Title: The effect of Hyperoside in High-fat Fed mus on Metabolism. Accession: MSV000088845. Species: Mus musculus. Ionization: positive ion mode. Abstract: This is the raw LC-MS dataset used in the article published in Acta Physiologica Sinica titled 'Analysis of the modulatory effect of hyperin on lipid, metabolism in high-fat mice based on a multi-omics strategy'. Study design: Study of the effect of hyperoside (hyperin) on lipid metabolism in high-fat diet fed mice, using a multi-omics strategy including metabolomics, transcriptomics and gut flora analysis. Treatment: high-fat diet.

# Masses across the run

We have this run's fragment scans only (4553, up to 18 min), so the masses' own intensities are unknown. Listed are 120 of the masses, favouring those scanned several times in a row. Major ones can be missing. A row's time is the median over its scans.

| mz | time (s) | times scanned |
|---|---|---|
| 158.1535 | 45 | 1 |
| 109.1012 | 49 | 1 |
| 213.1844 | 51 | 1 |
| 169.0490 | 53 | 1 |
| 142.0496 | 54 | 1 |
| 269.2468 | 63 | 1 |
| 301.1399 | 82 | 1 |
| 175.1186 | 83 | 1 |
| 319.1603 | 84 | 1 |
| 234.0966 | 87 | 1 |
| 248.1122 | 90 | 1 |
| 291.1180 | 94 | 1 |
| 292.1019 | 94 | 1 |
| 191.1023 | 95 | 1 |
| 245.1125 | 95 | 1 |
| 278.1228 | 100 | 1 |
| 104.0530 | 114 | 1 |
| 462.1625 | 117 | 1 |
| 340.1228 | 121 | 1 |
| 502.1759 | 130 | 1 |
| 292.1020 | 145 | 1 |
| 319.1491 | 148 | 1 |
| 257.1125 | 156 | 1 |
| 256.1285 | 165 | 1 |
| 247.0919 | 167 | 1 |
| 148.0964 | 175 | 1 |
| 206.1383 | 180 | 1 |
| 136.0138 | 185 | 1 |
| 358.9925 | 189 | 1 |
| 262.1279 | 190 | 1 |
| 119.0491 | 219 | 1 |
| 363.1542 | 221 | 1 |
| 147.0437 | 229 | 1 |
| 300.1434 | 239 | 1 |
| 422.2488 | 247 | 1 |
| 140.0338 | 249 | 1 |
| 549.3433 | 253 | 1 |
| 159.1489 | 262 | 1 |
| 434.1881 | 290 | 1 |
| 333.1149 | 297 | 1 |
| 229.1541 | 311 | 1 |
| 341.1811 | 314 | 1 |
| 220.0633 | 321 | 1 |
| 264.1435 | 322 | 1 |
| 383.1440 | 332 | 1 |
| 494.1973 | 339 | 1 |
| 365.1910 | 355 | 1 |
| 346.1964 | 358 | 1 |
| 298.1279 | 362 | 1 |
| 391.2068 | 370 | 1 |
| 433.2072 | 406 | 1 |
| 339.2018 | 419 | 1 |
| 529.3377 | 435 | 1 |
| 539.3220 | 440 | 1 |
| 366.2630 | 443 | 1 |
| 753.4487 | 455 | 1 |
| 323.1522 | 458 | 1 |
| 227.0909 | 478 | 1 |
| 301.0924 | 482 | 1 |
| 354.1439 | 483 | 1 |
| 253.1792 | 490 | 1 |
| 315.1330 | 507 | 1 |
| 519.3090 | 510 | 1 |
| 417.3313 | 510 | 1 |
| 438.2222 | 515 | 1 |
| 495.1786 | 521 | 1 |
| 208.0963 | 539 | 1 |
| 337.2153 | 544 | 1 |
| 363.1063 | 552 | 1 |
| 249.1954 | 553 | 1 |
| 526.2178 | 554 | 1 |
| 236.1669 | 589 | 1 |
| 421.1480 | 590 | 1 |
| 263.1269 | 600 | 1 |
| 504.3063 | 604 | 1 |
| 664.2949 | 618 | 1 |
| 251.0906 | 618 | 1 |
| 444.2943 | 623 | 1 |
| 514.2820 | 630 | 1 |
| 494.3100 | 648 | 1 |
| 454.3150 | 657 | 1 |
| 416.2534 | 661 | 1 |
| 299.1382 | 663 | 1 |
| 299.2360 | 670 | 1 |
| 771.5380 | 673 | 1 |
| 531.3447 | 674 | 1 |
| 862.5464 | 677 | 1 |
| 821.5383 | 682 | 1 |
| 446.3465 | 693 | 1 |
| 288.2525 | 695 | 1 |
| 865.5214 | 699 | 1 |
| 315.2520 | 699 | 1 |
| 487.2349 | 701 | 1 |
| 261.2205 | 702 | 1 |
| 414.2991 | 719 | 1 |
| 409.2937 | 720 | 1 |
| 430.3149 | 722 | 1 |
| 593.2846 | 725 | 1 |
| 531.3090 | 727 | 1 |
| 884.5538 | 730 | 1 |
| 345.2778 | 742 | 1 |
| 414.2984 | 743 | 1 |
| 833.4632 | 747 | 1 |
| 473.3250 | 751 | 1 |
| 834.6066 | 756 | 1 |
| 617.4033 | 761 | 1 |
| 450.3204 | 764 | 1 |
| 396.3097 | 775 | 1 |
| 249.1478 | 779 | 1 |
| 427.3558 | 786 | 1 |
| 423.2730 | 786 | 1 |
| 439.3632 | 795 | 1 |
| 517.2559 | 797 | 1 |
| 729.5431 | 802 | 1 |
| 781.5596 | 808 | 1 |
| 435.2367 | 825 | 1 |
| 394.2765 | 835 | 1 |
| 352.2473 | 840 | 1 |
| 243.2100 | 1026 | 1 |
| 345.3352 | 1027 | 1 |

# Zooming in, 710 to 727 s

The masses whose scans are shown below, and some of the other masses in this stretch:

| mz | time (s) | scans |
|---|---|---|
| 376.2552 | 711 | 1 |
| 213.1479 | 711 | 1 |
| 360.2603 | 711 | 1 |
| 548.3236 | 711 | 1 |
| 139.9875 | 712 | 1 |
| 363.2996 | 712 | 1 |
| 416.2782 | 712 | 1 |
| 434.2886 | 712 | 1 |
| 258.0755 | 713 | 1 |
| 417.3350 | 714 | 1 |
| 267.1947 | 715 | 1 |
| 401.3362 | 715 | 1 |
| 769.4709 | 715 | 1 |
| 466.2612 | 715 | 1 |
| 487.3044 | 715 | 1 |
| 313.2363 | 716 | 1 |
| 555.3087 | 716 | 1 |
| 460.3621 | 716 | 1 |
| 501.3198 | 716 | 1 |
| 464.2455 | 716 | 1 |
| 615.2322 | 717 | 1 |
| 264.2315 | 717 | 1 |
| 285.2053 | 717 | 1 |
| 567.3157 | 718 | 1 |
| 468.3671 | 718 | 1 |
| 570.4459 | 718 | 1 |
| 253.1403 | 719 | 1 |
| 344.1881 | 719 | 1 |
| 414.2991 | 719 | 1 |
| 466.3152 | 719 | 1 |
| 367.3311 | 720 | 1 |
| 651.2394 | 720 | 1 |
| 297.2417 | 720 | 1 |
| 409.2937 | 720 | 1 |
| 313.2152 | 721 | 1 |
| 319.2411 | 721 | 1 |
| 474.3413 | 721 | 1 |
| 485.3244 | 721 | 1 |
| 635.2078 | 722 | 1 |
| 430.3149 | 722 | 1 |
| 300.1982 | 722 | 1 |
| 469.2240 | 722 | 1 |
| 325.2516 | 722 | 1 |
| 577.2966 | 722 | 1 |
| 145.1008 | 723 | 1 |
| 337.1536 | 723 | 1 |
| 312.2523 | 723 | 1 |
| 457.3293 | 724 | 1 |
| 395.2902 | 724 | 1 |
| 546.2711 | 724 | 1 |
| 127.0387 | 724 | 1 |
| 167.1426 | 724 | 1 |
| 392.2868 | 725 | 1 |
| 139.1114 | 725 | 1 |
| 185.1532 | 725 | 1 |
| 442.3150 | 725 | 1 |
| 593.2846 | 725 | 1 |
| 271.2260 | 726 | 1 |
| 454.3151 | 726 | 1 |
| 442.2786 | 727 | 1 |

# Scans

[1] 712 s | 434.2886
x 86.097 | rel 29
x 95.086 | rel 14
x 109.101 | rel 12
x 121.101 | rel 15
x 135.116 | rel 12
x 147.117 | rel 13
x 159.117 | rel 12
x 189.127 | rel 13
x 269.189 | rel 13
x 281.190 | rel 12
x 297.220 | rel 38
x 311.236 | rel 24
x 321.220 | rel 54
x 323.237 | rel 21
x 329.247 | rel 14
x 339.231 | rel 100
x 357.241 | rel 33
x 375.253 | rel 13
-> The ion is C25H40NO5+.
Peaks: 95.086 C7H11+ | 109.101 C8H13+ | 121.101 C9H13+ | 135.116 C10H15+ | 147.117 C11H15+ | 159.117 C12H15+ | 189.127 C13H17O+ | 269.189 C19H25O+ | 297.220 C21H29O+ | 311.236 C22H31O+ | 321.220 C23H29O+ | 323.237 C23H31O+ | 329.247 C22H33O2+ | 339.231 C23H31O2+ | 357.241 C23H33O3+ | 375.253 C23H35O4+

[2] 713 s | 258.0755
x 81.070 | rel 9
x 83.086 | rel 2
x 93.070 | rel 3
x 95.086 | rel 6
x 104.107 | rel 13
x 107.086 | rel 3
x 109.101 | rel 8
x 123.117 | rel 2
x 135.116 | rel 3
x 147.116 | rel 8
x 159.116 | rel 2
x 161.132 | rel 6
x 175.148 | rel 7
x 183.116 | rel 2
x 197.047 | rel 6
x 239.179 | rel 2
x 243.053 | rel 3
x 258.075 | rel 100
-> Fragments with one fitting formula: 107.086 C8H11+, 104.107 C5H14NO+, 95.086 C7H11+, 93.070 C7H9+, 83.086 C6H11+, 81.070 C6H9+.

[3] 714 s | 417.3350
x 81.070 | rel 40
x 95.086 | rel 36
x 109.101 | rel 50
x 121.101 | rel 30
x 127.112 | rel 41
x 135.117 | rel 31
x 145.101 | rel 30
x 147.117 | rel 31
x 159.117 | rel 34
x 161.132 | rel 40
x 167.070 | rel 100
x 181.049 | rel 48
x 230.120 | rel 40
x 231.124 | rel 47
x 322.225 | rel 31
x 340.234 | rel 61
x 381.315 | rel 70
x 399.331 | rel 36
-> C27H45O3+; most likely C27H44O3 as [M+H]+. No structure assigned.
Chance of each structure for C27H44O3 [M+H]+: 0.10 Secalciferol, C=C1CCC(O)CC1=CC=C1CCCC2(C)C1CCC2C(C)CCC(O)C(C)(C)O | 0.08 CC(C=O)CCC(O)C(C)C1CCC2C3CC=C4CC(O)CCC4(C)C3CCC12C | 0.82 something else
Peaks: 81.070 C6H9+ | 95.086 C7H11+ | 109.101 C8H13+ | 121.101 C9H13+ | 127.112 C8H15O+ | 135.117 C10H15+ | 145.101 C11H13+ | 147.117 C11H15+ | 159.117 C12H15+ | 161.132 C12H17+ | 167.070 C9H11O3+ | 381.315 C27H41O+

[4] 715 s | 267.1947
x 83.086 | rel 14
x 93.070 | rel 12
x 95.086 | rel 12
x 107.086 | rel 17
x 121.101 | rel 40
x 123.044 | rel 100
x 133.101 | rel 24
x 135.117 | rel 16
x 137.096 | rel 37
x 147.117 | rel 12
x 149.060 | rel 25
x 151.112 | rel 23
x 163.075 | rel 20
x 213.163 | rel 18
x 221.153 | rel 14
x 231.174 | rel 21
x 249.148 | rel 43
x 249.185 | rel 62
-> The ion is C16H27O3+.
Peaks: 83.086 C6H11+ | 93.070 C7H9+ | 95.086 C7H11+ | 107.086 C8H11+ | 121.101 C9H13+ | 123.044 C7H7O2+ | 133.101 C10H13+ | 135.117 C10H15+ | 137.096 C9H13O+ | 147.117 C11H15+ | 151.112 C10H15O+ | 213.163 C16H21+ | 221.153 C14H21O2+ | 231.174 C16H23O+ | 249.185 C16H25O2+

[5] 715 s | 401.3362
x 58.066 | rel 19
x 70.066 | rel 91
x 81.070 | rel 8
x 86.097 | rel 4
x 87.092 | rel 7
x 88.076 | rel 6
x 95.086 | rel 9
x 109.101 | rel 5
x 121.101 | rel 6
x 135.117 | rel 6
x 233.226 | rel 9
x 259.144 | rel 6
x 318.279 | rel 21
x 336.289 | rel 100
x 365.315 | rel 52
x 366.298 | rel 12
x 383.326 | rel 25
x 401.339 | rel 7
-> C22H45N2O4+; most likely C22H44N2O4 as [M+H]+. No structure assigned.
Peaks: 58.066 C3H8N+ | 70.066 C4H8N+ | 81.070 C6H9+ | 86.097 C5H12N+ | 87.092 C4H11N2+ | 88.076 C4H10NO+ | 95.086 C7H11+ | 109.101 C8H13+ | 121.101 C9H13+ | 135.117 C10H15+ | 318.279 C21H36NO+ | 336.289 C21H38NO2+ | 365.315 C22H41N2O2+ | 383.326 C22H43N2O3+ | 401.339 C22H45N2O4+ precursor

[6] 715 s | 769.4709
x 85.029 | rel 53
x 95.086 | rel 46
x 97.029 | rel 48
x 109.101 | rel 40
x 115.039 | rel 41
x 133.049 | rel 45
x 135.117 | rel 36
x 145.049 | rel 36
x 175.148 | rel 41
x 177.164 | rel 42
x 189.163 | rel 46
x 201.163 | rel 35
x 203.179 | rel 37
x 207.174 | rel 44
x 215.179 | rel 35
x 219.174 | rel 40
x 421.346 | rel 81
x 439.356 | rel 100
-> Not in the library, but it fragments like Cauloside C (CC1(C)CCC2(C(=O)O)CCC3(C)C(=CCC4C5(C)CCC(OC6OCC(O)C(O)C6OC6OC(CO)C(O)C(O)C6O)C(C)(CO)C5CCC43C)C2C1) offset by +2.0157 = +H2. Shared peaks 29, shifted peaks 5. So [M+H]+ of C41H68O13. The formula is firmer than the structure.
Peaks: 85.029 C4H5O2+ | 95.086 C7H11+ | 97.029 C5H5O2+ | 109.101 C8H13+ | 115.039 C5H7O3+ | 133.049 C5H9O4+ | 135.117 C10H15+ | 145.049 C6H9O4+ | 175.148 C13H19+ | 177.164 C13H21+ | 189.163 C14H21+ | 201.163 C15H21+ | 203.179 C15H23+ | 207.174 C14H23O+ | 215.179 C16H23+ | 219.174 C15H23O+ | 439.356 C30H47O2+

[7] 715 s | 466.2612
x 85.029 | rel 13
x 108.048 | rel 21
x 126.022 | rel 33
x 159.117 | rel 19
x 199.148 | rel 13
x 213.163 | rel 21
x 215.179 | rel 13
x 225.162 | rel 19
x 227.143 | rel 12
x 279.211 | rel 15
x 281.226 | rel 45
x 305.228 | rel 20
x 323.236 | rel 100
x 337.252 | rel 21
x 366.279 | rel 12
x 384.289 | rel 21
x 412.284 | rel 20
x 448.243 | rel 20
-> Likely CC(CC(=O)NCCS(=O)(=O)O)C1CCC2C3C(O)CC4CC(O)CCC4(C)C3CC(O)C12C or a close isomer (C25H43NO7S, [M+H-2H2O]+).
Peaks: 85.029 C4H5O2+ | 108.048 C3H10NOS+ | 126.022 C2H8NO3S+ | 159.117 C12H15+ | 199.148 C15H19+ | 213.163 C16H21+ | 215.179 C16H23+ | 227.143 C16H19O+ | 279.211 C21H27+ | 281.226 C21H29+ | 323.236 C23H31O+ | 337.252 C24H33O+ | 366.279 C25H36NO+ | 384.289 C25H38NO2+

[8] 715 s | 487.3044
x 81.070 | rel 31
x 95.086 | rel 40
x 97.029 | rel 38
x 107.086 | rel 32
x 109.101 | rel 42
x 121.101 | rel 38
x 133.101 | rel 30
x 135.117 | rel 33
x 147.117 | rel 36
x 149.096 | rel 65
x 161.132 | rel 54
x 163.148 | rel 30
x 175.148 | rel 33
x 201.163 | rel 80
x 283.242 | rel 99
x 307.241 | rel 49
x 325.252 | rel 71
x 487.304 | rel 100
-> Tentative composition C29H43O6+.
Peaks: 81.070 C6H9+ | 95.086 C7H11+ | 97.029 C5H5O2+ | 107.086 C8H11+ | 109.101 C8H13+ | 121.101 C9H13+ | 133.101 C10H13+ | 135.117 C10H15+ | 147.117 C11H15+ | 149.096 C10H13O+ | 161.132 C12H17+ | 163.148 C12H19+ | 175.148 C13H19+ | 201.163 C15H21+ | 283.242 C21H31+ | 307.241 C23H31+ | 325.252 C23H33O+ | 487.304 C29H43O6+ precursor

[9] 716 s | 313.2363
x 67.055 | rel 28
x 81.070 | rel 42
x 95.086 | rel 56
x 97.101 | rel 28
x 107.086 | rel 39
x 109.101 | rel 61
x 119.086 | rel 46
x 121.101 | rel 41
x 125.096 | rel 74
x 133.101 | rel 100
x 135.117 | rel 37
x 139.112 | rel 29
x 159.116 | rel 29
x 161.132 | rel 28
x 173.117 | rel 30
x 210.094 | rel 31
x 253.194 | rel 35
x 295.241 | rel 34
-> The ion is C18H33O4+.
Peaks: 67.055 C5H7+ | 81.070 C6H9+ | 95.086 C7H11+ | 97.101 C7H13+ | 107.086 C8H11+ | 109.101 C8H13+ | 119.086 C9H11+ | 121.101 C9H13+ | 125.096 C8H13O+ | 133.101 C10H13+ | 135.117 C10H15+ | 139.112 C9H15O+ | 159.116 C12H15+ | 161.132 C12H17+ | 173.117 C9H17O3+

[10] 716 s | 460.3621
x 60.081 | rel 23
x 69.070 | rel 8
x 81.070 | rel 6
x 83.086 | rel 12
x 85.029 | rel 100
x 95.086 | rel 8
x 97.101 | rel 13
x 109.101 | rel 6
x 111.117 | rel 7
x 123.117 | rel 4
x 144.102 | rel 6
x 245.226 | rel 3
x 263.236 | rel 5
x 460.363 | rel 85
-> Fragments are those of a acylcarnitine. Mass fits CAR 18:0;O2, C25H49NO6, as [M+H]+.
Peaks: 60.081 C3H10N+ | 69.070 C5H9+ | 81.070 C6H9+ | 83.086 C6H11+ | 85.029 C4H5O2+ | 95.086 C7H11+ | 97.101 C7H13+ | 109.101 C8H13+ | 111.117 C8H15+ | 144.102 C7H14NO2+ | 460.363 C25H50NO6+ precursor

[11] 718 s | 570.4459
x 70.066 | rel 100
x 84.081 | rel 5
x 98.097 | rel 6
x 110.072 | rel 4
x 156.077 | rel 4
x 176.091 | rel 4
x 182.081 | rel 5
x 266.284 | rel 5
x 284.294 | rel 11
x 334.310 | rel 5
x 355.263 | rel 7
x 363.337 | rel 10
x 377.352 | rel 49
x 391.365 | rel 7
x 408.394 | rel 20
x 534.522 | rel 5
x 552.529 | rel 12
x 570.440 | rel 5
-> Mass differences fit C6H10O5 to 408.394. Fragments with one fitting formula: 98.097 C6H12N+.

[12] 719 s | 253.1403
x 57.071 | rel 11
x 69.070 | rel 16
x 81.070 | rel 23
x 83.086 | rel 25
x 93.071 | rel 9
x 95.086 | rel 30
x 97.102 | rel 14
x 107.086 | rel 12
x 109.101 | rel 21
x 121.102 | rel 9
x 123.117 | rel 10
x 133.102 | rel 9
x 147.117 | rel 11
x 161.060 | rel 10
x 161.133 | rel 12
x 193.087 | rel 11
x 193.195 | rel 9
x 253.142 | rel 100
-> C12H22NaO4+; most likely C12H22O4 as [M+Na]+. No structure assigned.
Peaks: 57.071 C4H9+ | 69.070 C5H9+ | 81.070 C6H9+ | 83.086 C6H11+ | 93.071 C7H9+ | 95.086 C7H11+ | 97.102 C7H13+ | 107.086 C8H11+ | 109.101 C8H13+ | 121.102 C9H13+ | 123.117 C9H15+ | 133.102 C10H13+ | 147.117 C11H15+ | 161.133 C12H17+ | 253.142 C12H22NaO4+ precursor

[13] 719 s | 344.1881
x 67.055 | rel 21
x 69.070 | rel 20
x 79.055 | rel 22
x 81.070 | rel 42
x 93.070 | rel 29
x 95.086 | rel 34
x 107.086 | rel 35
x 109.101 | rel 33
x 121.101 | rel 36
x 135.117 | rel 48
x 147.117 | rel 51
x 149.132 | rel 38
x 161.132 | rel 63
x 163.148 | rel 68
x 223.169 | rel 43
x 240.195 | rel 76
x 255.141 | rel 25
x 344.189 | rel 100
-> Candidate ion formulas, none certain: C17H30NO4S+ 0.78. Top candidate: [M+H]+ of C17H29NO4S. Assuming C17H30NO4S+: fragment formulas: 255.141 C14H23O2S+, 240.195 C14H26NO2+, 223.169 C14H23O2+, 163.148 C12H19+, 161.132 C12H17+, 149.132 C11H17+, 147.117 C11H15+, 135.117 C10H15+, 121.101 C9H13+, 109.101 C8H13+, 107.086 C8H11+, 95.086 C7H11+, 93.070 C7H9+, 81.070 C6H9+, 79.055 C6H7+, 69.070 C5H9+, 67.055 C5H7+.

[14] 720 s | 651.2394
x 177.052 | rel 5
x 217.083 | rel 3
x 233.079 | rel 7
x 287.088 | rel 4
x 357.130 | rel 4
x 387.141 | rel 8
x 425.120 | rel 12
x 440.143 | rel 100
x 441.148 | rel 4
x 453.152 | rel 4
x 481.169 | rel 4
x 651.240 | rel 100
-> Tentative composition C33H40NaO12+. Class: Furanoid lignans.
Peaks: 177.052 C8H10NaO3+ | 233.079 C11H14NaO4+ | 357.130 C18H22NaO6+ | 387.141 C19H24NaO7+ | 425.120 C21H22NaO8+ | 440.143 C22H25NaO8+• | 651.240 C33H40NaO12+ precursor

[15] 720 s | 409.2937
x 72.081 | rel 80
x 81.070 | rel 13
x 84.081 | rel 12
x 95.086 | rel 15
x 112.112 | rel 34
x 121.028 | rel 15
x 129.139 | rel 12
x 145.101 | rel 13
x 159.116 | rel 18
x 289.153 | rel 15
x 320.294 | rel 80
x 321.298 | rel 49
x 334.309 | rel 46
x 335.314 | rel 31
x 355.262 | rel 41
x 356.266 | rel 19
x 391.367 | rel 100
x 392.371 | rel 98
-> Mass differences fit 3 H2O to 355.262. Fragments with one fitting formula: 159.116 C12H15+, 145.101 C11H13+, 129.139 C7H17N2+, 112.112 C7H14N+, 95.086 C7H11+, 81.070 C6H9+.

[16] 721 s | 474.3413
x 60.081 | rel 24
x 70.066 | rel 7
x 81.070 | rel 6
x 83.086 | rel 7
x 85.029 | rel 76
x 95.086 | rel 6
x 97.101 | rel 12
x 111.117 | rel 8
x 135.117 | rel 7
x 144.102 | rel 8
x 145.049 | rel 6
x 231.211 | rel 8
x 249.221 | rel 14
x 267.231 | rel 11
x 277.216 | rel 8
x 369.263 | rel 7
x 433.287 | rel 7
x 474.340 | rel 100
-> Tentative composition C25H48NO7+.
Peaks: 60.081 C3H10N+ | 70.066 C4H8N+ | 81.070 C6H9+ | 83.086 C6H11+ | 85.029 C4H5O2+ | 95.086 C7H11+ | 97.101 C7H13+ | 111.117 C8H15+ | 135.117 C10H15+ | 144.102 C7H14NO2+ | 145.049 C6H9O4+ | 231.211 C17H27+ | 249.221 C17H29O+ | 267.231 C17H31O2+ | 369.263 C21H37O5+ | 474.340 C25H48NO7+ precursor

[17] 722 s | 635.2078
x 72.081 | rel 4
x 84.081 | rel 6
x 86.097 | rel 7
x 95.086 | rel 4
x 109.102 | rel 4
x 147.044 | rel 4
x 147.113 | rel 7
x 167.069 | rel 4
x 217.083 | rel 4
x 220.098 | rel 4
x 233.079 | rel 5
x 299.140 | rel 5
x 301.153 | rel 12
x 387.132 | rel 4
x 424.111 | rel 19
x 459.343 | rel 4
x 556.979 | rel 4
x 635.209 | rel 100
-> Fragments with one fitting formula: 147.113 C6H15N2O2+, 95.086 C7H11+, 86.097 C5H12N+, 84.081 C5H10N+, 72.081 C4H10N+.

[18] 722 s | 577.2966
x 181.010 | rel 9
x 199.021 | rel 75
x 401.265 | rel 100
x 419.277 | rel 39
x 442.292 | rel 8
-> C29H46NaO10+; most likely C29H46O10 as [M+Na]+. No structure assigned.
Chance of each structure for C29H46O10 [M+Na]+: 0.07 CC(CC(=O)OC1OC(C(=O)O)C(O)C(O)C1O)C1CCC2C3C(O)CC4CC(O)CCC4(C)C3CCC12C | 0.04 CC(CC(=O)O)C1CCC2C3C(O)CC4CC(OC5OC(C(=O)O)C(O)C(O)C5O)CCC4(C)C3CCC12C | 0.89 something else
Peaks: 181.010 C6H6NaO5+ | 199.021 C6H8NaO6+ | 401.265 C23H38NaO4+ | 419.277 C23H40NaO5+

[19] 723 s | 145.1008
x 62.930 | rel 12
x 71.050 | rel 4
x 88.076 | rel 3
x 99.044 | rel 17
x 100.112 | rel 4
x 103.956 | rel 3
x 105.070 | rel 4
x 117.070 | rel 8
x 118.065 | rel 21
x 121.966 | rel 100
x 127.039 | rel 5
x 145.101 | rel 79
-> Tentative composition C11H13+. May be an in-source fragment. Much of the strong signal is not assigned to this ion.

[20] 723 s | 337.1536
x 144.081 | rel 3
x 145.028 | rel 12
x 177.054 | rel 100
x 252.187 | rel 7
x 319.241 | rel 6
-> [M+H]+ of C20H20N2O3; best candidate, uncertain: COc1cc(C=CC(=O)NCCc2c[nH]c3ccccc23)ccc1O.
Chance of each structure for C20H20N2O3 [M+H]+: 0.55 COc1cc(C=CC(=O)NCCc2c[nH]c3ccccc23)ccc1O | 0.45 something else
Peaks: 145.028 C9H5O2+ | 177.054 C10H9O3+

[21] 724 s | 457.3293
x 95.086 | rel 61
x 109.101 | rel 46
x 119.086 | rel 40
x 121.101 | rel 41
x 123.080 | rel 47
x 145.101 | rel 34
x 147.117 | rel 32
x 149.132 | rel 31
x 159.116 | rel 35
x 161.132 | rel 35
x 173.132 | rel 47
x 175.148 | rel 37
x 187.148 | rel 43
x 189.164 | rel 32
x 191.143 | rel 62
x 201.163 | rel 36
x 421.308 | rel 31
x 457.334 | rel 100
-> Mass differences fit 2 H2O to 421.308. Fragments with one fitting formula: 173.132 C13H17+, 161.132 C12H17+, 159.116 C12H15+, 149.132 C11H17+, 147.117 C11H15+, 145.101 C11H13+, 123.080 C8H11O+, 121.101 C9H13+, 119.086 C9H11+, 109.101 C8H13+, 95.086 C7H11+.

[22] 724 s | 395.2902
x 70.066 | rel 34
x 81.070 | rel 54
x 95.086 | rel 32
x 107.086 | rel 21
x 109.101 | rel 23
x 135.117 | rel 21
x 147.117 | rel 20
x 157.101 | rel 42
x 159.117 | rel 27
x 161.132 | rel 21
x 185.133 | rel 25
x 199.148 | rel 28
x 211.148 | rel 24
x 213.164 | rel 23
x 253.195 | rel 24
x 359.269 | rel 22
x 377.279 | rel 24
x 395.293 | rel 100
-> Mass differences fit H2O to 377.279. Fragments with one fitting formula: 161.132 C12H17+, 159.117 C12H15+, 157.101 C12H13+, 147.117 C11H15+, 135.117 C10H15+, 109.101 C8H13+, 107.086 C8H11+, 95.086 C7H11+, 81.070 C6H9+.

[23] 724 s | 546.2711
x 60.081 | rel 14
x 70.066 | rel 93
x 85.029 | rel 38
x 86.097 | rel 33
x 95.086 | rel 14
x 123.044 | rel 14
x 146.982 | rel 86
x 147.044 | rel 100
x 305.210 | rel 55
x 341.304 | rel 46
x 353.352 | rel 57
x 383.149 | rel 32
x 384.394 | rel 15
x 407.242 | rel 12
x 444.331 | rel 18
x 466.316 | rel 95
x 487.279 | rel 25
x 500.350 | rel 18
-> Mass differences fit SO3 to 466.316. Fragments with one fitting formula: 123.044 C7H7O2+, 95.086 C7H11+, 86.097 C5H12N+, 85.029 C4H5O2+.

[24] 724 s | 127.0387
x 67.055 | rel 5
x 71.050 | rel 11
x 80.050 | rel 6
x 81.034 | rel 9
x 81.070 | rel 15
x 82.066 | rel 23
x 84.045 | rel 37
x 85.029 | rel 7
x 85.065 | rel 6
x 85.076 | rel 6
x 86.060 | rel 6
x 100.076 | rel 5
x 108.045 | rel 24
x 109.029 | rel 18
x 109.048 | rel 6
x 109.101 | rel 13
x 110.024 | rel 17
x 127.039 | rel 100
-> The ion is C6H7O3+.

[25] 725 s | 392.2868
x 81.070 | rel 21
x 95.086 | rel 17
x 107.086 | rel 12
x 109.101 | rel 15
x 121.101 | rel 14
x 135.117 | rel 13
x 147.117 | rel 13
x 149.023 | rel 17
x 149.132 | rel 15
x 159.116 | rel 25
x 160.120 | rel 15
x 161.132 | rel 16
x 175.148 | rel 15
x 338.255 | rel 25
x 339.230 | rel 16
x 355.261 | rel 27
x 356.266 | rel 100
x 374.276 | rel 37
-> Mass differences fit 2 H2O to 356.266, 3 H2O to 338.255. Fragments with one fitting formula: 161.132 C12H17+, 159.116 C12H15+, 149.132 C11H17+, 147.117 C11H15+, 135.117 C10H15+, 121.101 C9H13+, 109.101 C8H13+, 107.086 C8H11+, 95.086 C7H11+.

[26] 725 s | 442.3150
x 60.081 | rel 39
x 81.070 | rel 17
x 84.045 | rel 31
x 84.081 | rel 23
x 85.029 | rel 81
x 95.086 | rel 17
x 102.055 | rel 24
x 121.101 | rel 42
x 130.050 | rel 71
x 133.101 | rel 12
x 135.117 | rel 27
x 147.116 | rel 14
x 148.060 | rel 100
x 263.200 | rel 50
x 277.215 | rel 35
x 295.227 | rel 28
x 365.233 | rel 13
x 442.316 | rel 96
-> Level 3: CAR 17:2;O2 | C24H43NO6 | [M+H]+.
Peaks: 60.081 C3H10N+ | 81.070 C6H9+ | 84.045 C4H6NO+ | 84.081 C5H10N+ | 85.029 C4H5O2+ | 95.086 C7H11+ | 102.055 C4H8NO2+ | 121.101 C9H13+ | 130.050 C5H8NO3+ | 133.101 C10H13+ | 135.117 C10H15+ | 147.116 C11H15+ | 148.060 C5H10NO4+ | 263.200 C17H27O2+ | 277.215 C18H29O2+ | 295.227 C18H31O3+ | 365.233 C21H33O5+ | 442.316 C24H44NO6+ precursor

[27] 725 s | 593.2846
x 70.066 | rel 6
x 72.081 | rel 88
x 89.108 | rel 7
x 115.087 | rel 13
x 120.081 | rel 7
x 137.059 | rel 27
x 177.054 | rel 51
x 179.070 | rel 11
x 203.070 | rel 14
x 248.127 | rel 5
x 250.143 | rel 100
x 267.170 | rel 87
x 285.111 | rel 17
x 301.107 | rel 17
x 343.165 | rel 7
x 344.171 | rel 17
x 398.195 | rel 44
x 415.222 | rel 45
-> Fragments with one fitting formula: 120.081 C8H10N+, 115.087 C5H11N2O+, 89.108 C4H13N2+.

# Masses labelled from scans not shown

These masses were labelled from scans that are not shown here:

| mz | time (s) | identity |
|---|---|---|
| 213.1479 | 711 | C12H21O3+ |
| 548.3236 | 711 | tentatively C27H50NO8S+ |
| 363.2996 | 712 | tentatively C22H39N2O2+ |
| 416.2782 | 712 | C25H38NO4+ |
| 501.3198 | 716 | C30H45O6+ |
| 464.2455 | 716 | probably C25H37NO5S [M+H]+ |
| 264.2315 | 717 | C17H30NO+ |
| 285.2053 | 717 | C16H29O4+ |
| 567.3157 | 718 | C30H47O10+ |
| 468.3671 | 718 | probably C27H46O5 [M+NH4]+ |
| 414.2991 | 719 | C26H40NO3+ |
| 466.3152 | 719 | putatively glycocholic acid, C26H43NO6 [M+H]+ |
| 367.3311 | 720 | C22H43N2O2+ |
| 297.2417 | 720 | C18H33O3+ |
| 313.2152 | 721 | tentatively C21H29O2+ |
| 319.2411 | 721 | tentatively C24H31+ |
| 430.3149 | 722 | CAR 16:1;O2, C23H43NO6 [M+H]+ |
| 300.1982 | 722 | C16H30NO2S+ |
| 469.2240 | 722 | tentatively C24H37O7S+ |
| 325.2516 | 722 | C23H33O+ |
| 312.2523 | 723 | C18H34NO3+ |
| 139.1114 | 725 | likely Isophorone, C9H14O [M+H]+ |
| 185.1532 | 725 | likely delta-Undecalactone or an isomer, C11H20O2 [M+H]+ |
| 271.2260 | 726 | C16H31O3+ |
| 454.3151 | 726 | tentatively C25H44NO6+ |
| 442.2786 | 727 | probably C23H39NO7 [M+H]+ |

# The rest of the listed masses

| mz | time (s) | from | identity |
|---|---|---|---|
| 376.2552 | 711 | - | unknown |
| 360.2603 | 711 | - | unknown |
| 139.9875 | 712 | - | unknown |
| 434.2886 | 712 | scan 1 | C25H40NO5+ |
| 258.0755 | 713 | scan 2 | unknown |
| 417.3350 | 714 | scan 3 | probably C27H44O3 [M+H]+ |
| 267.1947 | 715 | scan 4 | C16H27O3+ |
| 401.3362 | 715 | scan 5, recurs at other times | probably C22H44N2O4 [M+H]+ (perhaps background, or a peak's tail) |
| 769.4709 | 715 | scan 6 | probably C41H68O13 [M+H]+ |
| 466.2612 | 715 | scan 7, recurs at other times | likely CC(CC(=O)NCCS(=O)(=O)O)C1CCC2C3C(O)CC4CC(O)CCC4(C)C3CC(O)C12C or an isomer, C25H43NO7S [M+H-2H2O]+ (perhaps background, or a peak's tail) |
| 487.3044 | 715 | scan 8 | tentatively C29H43O6+ |
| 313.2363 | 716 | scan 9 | C18H33O4+ |
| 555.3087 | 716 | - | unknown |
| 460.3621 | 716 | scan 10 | CAR 18:0;O2, C25H49NO6 [M+H]+ |
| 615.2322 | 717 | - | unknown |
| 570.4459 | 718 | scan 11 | unknown |
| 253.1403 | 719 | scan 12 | probably C12H22O4 [M+Na]+ |
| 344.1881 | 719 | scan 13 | unknown |
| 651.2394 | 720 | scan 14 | tentatively C33H40NaO12+ |
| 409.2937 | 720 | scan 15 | unknown |
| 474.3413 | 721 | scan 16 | tentatively C25H48NO7+ |
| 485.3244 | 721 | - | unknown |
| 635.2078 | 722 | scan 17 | unknown |
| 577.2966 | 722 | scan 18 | probably C29H46O10 [M+Na]+ |
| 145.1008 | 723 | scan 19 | tentatively C11H13+ (the spectrum may be mixed) |
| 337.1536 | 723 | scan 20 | tentatively COc1cc(C=CC(=O)NCCc2c[nH]c3ccccc23)ccc1O, C20H20N2O3 [M+H]+ |
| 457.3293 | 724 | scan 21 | unknown |
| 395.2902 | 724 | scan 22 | unknown |
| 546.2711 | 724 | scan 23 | unknown |
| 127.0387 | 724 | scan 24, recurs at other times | probably C6H7O3+ (perhaps background, or a peak's tail) |
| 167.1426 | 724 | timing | probably [M+H-H2O]+ of the molecule that gives 185.1532 (likely delta-Undecalactone or an isomer) |
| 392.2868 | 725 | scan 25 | unknown |
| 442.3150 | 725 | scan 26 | CAR 17:2;O2, C24H43NO6 [M+H]+ |
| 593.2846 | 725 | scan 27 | unknown |

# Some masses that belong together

- At 725 s, 2 masses probably come from one molecule, likely delta-Undecalactone or an isomer (C11H20O2): 185.1532 [M+H]+ and 167.1426 [M+H-H2O]+.